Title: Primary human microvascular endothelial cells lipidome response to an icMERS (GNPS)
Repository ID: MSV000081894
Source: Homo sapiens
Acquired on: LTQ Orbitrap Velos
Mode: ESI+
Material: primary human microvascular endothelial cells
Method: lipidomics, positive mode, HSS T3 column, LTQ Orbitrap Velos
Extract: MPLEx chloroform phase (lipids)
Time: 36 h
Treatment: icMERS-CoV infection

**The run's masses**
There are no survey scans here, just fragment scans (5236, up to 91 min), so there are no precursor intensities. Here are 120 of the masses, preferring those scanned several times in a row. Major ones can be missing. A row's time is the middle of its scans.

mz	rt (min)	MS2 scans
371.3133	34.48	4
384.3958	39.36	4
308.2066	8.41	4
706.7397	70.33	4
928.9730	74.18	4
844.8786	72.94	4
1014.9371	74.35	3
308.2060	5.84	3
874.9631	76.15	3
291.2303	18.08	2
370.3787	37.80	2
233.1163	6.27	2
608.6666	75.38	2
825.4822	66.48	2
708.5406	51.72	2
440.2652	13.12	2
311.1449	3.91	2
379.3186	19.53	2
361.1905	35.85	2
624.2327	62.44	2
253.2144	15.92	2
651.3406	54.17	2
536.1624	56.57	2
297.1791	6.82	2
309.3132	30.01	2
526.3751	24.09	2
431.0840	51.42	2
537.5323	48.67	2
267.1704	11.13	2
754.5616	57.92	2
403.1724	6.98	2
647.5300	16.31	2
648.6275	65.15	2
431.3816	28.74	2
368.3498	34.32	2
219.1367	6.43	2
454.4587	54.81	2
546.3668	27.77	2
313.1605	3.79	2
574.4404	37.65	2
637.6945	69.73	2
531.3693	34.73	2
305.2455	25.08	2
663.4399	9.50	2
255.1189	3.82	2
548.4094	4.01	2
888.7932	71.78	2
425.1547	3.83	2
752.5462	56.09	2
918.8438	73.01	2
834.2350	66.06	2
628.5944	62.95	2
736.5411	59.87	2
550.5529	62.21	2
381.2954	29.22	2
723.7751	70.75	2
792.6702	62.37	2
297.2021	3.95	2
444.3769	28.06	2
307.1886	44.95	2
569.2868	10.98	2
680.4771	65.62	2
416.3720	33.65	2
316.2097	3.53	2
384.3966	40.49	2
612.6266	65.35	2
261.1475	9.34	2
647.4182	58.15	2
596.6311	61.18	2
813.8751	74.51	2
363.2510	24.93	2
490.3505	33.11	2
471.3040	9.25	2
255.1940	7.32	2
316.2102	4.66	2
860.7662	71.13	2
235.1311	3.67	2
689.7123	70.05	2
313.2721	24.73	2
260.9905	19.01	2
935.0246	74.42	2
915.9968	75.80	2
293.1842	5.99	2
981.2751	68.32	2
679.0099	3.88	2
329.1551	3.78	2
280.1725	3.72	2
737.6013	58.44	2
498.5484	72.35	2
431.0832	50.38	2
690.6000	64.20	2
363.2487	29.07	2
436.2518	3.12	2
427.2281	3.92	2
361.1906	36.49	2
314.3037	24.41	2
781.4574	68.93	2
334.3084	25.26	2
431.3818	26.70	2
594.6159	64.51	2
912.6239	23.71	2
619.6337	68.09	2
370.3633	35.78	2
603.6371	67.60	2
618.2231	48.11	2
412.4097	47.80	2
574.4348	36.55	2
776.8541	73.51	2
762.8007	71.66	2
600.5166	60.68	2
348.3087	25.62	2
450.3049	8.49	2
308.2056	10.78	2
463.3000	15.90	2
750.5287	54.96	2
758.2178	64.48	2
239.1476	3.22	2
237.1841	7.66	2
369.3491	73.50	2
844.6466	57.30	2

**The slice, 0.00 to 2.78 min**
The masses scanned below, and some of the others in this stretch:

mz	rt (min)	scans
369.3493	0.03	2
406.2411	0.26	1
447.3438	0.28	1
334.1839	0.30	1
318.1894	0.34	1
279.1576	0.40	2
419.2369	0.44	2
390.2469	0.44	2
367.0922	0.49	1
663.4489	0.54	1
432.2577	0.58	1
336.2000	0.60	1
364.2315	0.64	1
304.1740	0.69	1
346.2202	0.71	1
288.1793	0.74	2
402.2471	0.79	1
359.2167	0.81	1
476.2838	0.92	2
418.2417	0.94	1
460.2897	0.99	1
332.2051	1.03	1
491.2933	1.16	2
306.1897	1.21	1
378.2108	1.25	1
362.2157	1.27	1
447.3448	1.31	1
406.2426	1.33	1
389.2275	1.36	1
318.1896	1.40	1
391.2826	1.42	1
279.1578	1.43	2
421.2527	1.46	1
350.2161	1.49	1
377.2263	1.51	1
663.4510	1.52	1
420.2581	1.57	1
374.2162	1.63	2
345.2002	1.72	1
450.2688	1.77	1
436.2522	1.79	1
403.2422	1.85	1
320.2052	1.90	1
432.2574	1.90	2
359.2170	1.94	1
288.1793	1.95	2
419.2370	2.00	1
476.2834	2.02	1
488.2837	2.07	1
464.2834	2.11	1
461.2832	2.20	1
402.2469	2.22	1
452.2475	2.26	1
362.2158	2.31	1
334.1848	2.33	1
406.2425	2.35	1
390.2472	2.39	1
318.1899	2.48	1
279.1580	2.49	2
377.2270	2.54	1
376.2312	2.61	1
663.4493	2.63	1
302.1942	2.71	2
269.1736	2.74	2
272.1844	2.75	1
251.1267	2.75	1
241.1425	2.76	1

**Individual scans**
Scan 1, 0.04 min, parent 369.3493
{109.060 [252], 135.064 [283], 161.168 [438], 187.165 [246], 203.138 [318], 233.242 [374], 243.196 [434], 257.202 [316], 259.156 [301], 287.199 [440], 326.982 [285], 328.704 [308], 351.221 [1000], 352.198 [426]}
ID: Composition C27H45+; not identified further. This scan alone may not settle the call.

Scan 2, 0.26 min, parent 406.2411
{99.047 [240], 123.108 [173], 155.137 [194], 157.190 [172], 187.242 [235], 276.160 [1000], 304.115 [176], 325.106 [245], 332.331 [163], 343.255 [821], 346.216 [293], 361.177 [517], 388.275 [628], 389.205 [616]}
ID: Best ion formula, uncertain: C19H36NO8+. Much of the strong signal is not assigned to this ion.

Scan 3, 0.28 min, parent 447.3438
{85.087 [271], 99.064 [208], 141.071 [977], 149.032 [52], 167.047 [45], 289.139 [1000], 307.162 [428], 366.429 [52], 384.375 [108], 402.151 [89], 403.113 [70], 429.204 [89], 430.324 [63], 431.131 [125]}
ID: Best ion formula, uncertain: C28H47O4+. This scan alone may not settle the call. Much of the strong signal is not assigned to this ion.

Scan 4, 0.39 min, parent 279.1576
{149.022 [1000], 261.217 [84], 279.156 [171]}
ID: Likely formula C16H22O4 ([M+H]+, ion C16H23O4+). (p = 0.73). Class: Benzene and substituted derivatives. This scan alone may not settle the call.
Assigned peaks:
- 279.156 = precursor
- 149.022 = C8H5O3+ (C8H18O lost)
Ranked candidates for C16H22O4 [M+H]+:
- 24% Diisobutyl phthalate, CC(C)COC(=O)c1ccccc1C(=O)OCC(C)C
- 6% Dibutyl phthalate, CCCCOC(=O)c1ccccc1C(=O)OCCCC
- 5% Octyl hydrogen phthalate, CCCCCCCCOC(=O)c1ccccc1C(=O)O
- 65% other

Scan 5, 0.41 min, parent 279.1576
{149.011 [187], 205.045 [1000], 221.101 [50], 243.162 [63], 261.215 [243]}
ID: Composition C16H23O4+; not identified further. This scan alone may not settle the call. Much of the strong signal is not assigned to this ion.

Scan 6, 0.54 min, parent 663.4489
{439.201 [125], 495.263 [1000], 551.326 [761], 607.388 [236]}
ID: Likely Tris(2,4-di-tert-butylphenyl)phosphate, CC(C)(C)c1ccc(OP(=O)(Oc2ccc(C(C)(C)C)cc2C(C)(C)C)Oc2ccc(C(C)(C)C)cc2C(C)(C)C)c(C(C)(C)C)c1 or a close isomer (C42H63O4P, [M+H]+). (p = 0.75). Class: Organic phosphoric acids and derivatives.
Assigned peaks:
- 607.388 = C38H56O4P+ (C4H8 lost)
- 551.326 = C34H48O4P+ (C8H16 lost)
- 495.263 = C30H40O4P+ (C12H24 lost)
- 439.201 = C26H32O4P+
Ranked candidates for C42H63O4P [M+H]+:
- 40% Tris(2,4-di-tert-butylphenyl)phosphate, CC(C)(C)c1ccc(OP(=O)(Oc2ccc(C(C)(C)C)cc2C(C)(C)C)Oc2ccc(C(C)(C)C)cc2C(C)(C)C)c(C(C)(C)C)c1
- 4% tris(3,5-ditert-butylphenyl) phosphate, CC(C)(C)c1cc(OP(=O)(Oc2cc(C(C)(C)C)cc(C(C)(C)C)c2)Oc2cc(C(C)(C)C)cc(C(C)(C)C)c2)cc(C(C)(C)C)c1
- 56% other

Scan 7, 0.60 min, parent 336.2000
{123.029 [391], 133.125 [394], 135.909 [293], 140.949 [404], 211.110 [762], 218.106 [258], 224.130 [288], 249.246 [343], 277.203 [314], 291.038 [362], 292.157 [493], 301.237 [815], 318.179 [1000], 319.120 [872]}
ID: No confident formula. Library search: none.

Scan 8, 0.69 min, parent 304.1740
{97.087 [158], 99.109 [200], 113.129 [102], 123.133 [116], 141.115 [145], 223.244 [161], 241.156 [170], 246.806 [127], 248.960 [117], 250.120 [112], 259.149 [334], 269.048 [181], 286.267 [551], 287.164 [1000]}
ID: Best ion formula, uncertain: C14H26NO6+. This scan alone may not settle the call. Much of the strong signal is not assigned to this ion.

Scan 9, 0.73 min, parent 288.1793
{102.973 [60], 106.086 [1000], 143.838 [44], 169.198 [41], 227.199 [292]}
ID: Best ion formula, uncertain: C14H26NO5+. (p = 0.51).
Assigned peaks:
- 106.086 = C4H12NO2+ (C10H14O3 lost)

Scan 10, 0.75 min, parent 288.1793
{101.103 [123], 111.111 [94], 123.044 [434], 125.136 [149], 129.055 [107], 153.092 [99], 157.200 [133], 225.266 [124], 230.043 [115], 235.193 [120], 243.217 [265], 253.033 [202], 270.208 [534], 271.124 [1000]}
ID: Best ion formula, uncertain: C14H26NO5+. This scan alone may not settle the call. Much of the strong signal is not assigned to this ion.

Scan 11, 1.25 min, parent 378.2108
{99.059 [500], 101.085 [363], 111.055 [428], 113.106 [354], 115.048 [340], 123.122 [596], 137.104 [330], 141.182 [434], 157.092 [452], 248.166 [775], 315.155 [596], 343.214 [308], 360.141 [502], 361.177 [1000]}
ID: By mass alone: 113.106 C6H13N2+, 111.055 C5H7N2O+. No confident formula. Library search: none.

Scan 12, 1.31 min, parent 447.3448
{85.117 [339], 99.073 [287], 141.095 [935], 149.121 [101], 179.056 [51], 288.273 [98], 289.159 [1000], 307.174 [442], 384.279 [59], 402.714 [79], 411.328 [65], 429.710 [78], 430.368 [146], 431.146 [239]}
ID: Best ion formula, uncertain: C28H47O4+. This scan alone may not settle the call. Much of the strong signal is not assigned to this ion.

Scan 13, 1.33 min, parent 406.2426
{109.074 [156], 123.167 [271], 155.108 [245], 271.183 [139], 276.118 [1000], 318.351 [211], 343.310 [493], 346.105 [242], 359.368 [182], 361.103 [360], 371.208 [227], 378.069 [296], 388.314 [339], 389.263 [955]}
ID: Neutral losses: H2O + NH3 to 371.208. No confident formula. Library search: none.

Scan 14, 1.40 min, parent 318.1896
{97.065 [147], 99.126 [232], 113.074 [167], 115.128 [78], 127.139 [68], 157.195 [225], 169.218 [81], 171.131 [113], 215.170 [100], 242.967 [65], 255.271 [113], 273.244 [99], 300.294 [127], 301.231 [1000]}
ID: Best ion formula, uncertain: C15H28NO6+. This scan alone may not settle the call. Much of the strong signal is not assigned to this ion.

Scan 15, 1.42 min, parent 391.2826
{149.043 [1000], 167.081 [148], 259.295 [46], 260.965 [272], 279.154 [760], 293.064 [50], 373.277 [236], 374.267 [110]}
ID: Likely formula C24H38O4 ([M+H]+, ion C24H39O4+). Much of the strong signal is not assigned to this ion.

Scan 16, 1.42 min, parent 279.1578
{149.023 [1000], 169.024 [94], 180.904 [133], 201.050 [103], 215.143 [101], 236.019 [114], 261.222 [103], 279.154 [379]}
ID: Best ion formula, uncertain: C16H23O4+. (p = 0.68).
Assigned peaks:
- 215.143 = C15H19O+ (CH2O2 + H2O lost)
- 149.023 = C8H5O3+ (C8H18O lost)
Ranked candidates for C16H22O4 [M+H]+:
- 5% Dibutyl phthalate, CCCCOC(=O)c1ccccc1C(=O)OCCCC
- 4% Diisobutyl phthalate, CC(C)COC(=O)c1ccccc1C(=O)OCC(C)C
- 4% Octyl hydrogen phthalate, CCCCCCCCOC(=O)c1ccccc1C(=O)O
- 3% MEHP, CCCCC(CC)COC(=O)c1ccccc1C(=O)O
- 84% other

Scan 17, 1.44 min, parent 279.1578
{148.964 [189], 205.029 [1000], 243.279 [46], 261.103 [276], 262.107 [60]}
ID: Composition C16H23O4+; not identified further. This scan alone may not settle the call. Much of the strong signal is not assigned to this ion.

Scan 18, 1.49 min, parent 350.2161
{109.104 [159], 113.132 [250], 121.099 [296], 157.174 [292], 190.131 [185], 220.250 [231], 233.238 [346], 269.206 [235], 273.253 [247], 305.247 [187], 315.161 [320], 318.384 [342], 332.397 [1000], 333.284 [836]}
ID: By mass alone: 113.132 C8H17+. No confident formula. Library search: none.

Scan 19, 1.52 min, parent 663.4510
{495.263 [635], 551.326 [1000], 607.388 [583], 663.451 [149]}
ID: Likely Tris(2,4-di-tert-butylphenyl)phosphate, CC(C)(C)c1ccc(OP(=O)(Oc2ccc(C(C)(C)C)cc2C(C)(C)C)Oc2ccc(C(C)(C)C)cc2C(C)(C)C)c(C(C)(C)C)c1 or a close isomer (C42H63O4P, [M+H]+). (p = 0.75). Class: Organic phosphoric acids and derivatives.
Assigned peaks:
- 663.451 = precursor
- 607.388 = C38H56O4P+ (C4H8 lost)
- 551.326 = C34H48O4P+ (C8H16 lost)
- 495.263 = C30H40O4P+ (C12H24 lost)
Ranked candidates for C42H63O4P [M+H]+:
- 40% Tris(2,4-di-tert-butylphenyl)phosphate, CC(C)(C)c1ccc(OP(=O)(Oc2ccc(C(C)(C)C)cc2C(C)(C)C)Oc2ccc(C(C)(C)C)cc2C(C)(C)C)c(C(C)(C)C)c1
- 4% tris(3,5-ditert-butylphenyl) phosphate, CC(C)(C)c1cc(OP(=O)(Oc2cc(C(C)(C)C)cc(C(C)(C)C)c2)Oc2cc(C(C)(C)C)cc(C(C)(C)C)c2)cc(C(C)(C)C)c1
- 56% other

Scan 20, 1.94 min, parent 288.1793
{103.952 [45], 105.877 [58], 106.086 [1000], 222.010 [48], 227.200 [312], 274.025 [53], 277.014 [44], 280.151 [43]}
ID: Best ion formula, uncertain: C14H26NO5+. (p = 0.83).
Assigned peaks:
- 106.086 = C4H12NO2+ (C10H14O3 lost)

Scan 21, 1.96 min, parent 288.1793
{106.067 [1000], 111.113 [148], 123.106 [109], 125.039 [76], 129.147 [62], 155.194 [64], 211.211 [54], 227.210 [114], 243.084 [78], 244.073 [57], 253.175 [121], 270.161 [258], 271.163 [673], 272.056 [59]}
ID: Best ion formula, uncertain: C14H26NO5+. This scan alone may not settle the call. Much of the strong signal is not assigned to this ion.

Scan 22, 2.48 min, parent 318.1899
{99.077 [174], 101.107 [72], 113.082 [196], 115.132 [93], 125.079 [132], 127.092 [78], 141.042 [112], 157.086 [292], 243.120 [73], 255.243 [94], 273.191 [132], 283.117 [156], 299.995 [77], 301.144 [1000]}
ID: By mass alone: 157.086 C8H13O3+, 101.107 C5H13N2+. No confident formula. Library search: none.

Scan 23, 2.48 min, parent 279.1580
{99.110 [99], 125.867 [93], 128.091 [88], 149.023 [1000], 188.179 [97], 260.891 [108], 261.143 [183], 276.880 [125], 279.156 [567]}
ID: Likely formula C16H22O4 ([M+H]+, ion C16H23O4+). (p = 0.88).
Assigned peaks:
- 279.156 = precursor
- 149.023 = C8H5O3+ (C8H18O lost)
Ranked candidates for C16H22O4 [M+H]+:
- 20% Octyl hydrogen phthalate, CCCCCCCCOC(=O)c1ccccc1C(=O)O
- 5% Dibutyl phthalate, CCCCOC(=O)c1ccccc1C(=O)OCCCC
- 4% Diisobutyl phthalate, CC(C)COC(=O)c1ccccc1C(=O)OCC(C)C
- 71% other

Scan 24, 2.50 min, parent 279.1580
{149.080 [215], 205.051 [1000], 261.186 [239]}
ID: Composition C16H23O4+; not identified further. This scan alone may not settle the call. Much of the strong signal is not assigned to this ion.

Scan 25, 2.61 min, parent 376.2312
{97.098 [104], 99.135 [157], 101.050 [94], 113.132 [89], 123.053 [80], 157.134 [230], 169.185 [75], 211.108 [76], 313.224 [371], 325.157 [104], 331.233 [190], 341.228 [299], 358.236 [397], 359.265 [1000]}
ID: By mass alone: 157.134 C8H17N2O+, 113.132 C8H17+. No confident formula. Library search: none.

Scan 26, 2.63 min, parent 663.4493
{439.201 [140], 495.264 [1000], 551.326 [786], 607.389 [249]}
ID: Likely Tris(2,4-di-tert-butylphenyl)phosphate, CC(C)(C)c1ccc(OP(=O)(Oc2ccc(C(C)(C)C)cc2C(C)(C)C)Oc2ccc(C(C)(C)C)cc2C(C)(C)C)c(C(C)(C)C)c1 or a close isomer (C42H63O4P, [M+H]+). (p = 0.75).
Assigned peaks:
- 607.389 = C38H56O4P+ (C4H8 lost)
- 551.326 = C34H48O4P+ (C8H16 lost)
- 495.264 = C30H40O4P+ (C12H24 lost)
- 439.201 = C26H32O4P+
Ranked candidates for C42H63O4P [M+H]+:
- 40% Tris(2,4-di-tert-butylphenyl)phosphate, CC(C)(C)c1ccc(OP(=O)(Oc2ccc(C(C)(C)C)cc2C(C)(C)C)Oc2ccc(C(C)(C)C)cc2C(C)(C)C)c(C(C)(C)C)c1
- 4% tris(3,5-ditert-butylphenyl) phosphate, CC(C)(C)c1cc(OP(=O)(Oc2cc(C(C)(C)C)cc(C(C)(C)C)c2)Oc2cc(C(C)(C)C)cc(C(C)(C)C)c2)cc(C(C)(C)C)c1
- 56% other

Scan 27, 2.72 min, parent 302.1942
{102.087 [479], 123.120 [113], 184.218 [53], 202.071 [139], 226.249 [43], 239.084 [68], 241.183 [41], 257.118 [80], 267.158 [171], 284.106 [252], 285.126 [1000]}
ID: Composition C15H28NO5+; not identified further. This scan alone may not settle the call. Much of the strong signal is not assigned to this ion.

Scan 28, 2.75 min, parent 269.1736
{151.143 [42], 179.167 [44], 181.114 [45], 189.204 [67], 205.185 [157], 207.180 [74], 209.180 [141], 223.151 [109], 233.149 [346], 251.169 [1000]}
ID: Composition C15H25O4+; not identified further. This scan alone may not settle the call. Much of the strong signal is not assigned to this ion.

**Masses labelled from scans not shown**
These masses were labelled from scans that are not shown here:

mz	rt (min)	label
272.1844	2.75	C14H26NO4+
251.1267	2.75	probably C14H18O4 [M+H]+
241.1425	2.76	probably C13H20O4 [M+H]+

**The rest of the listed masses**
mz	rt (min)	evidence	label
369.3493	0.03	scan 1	probably C27H45+
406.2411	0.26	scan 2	tentatively C19H36NO8+ (the spectrum may be mixed)
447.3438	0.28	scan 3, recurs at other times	tentatively C28H47O4+ (the spectrum may be mixed) (perhaps background, or a peak's tail)
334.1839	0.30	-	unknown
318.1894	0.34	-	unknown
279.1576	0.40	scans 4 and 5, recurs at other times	probably C16H22O4 [M+H]+ (perhaps background, or a peak's tail)
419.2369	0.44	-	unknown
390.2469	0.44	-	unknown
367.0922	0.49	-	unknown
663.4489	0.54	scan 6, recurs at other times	likely Tris(2,4-di-tert-butylphenyl)phosphate or an isomer, C42H63O4P [M+H]+, usually a lab contaminant (perhaps background, or a peak's tail)
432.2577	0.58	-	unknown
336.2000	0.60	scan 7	unknown
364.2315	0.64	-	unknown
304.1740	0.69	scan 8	tentatively C14H26NO6+ (the spectrum may be mixed)
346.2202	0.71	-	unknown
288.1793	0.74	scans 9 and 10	tentatively C14H26NO5+
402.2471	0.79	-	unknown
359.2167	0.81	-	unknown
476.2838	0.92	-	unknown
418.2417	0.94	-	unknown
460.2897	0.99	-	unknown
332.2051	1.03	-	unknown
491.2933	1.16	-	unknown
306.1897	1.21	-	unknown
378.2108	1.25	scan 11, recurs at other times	unknown (perhaps background, or a peak's tail)
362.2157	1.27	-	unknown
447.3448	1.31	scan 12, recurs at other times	tentatively C28H47O4+ (the spectrum may be mixed) (perhaps background, or a peak's tail)
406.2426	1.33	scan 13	unknown
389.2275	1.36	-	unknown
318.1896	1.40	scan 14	tentatively C15H28NO6+ (the spectrum may be mixed)
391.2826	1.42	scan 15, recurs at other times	probably C24H38O4 [M+H]+ (the spectrum may be mixed) (perhaps background, or a peak's tail)
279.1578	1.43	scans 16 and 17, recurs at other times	tentatively C16H23O4+ (perhaps background, or a peak's tail)
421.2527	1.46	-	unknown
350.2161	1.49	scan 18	unknown
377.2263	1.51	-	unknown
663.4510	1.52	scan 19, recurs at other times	likely Tris(2,4-di-tert-butylphenyl)phosphate or an isomer, C42H63O4P [M+H]+, usually a lab contaminant (perhaps background, or a peak's tail)
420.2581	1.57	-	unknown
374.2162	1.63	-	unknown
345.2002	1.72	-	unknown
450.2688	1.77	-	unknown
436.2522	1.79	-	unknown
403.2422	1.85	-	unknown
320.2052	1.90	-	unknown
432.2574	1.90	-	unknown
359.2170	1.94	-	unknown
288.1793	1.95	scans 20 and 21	tentatively C14H26NO5+
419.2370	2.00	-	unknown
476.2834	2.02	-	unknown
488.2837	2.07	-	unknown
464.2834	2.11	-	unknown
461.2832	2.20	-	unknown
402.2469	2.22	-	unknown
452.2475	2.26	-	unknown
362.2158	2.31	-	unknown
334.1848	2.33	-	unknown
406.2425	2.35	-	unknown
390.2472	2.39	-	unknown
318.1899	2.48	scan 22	unknown
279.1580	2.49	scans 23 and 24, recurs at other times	probably C16H22O4 [M+H]+ (perhaps background, or a peak's tail)
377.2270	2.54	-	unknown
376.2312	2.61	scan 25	unknown
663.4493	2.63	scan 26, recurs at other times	likely Tris(2,4-di-tert-butylphenyl)phosphate or an isomer, C42H63O4P [M+H]+, usually a lab contaminant (perhaps background, or a peak's tail)
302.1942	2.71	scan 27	probably C15H28NO5+ (the spectrum may be mixed)
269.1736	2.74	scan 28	probably C15H25O4+ (the spectrum may be mixed)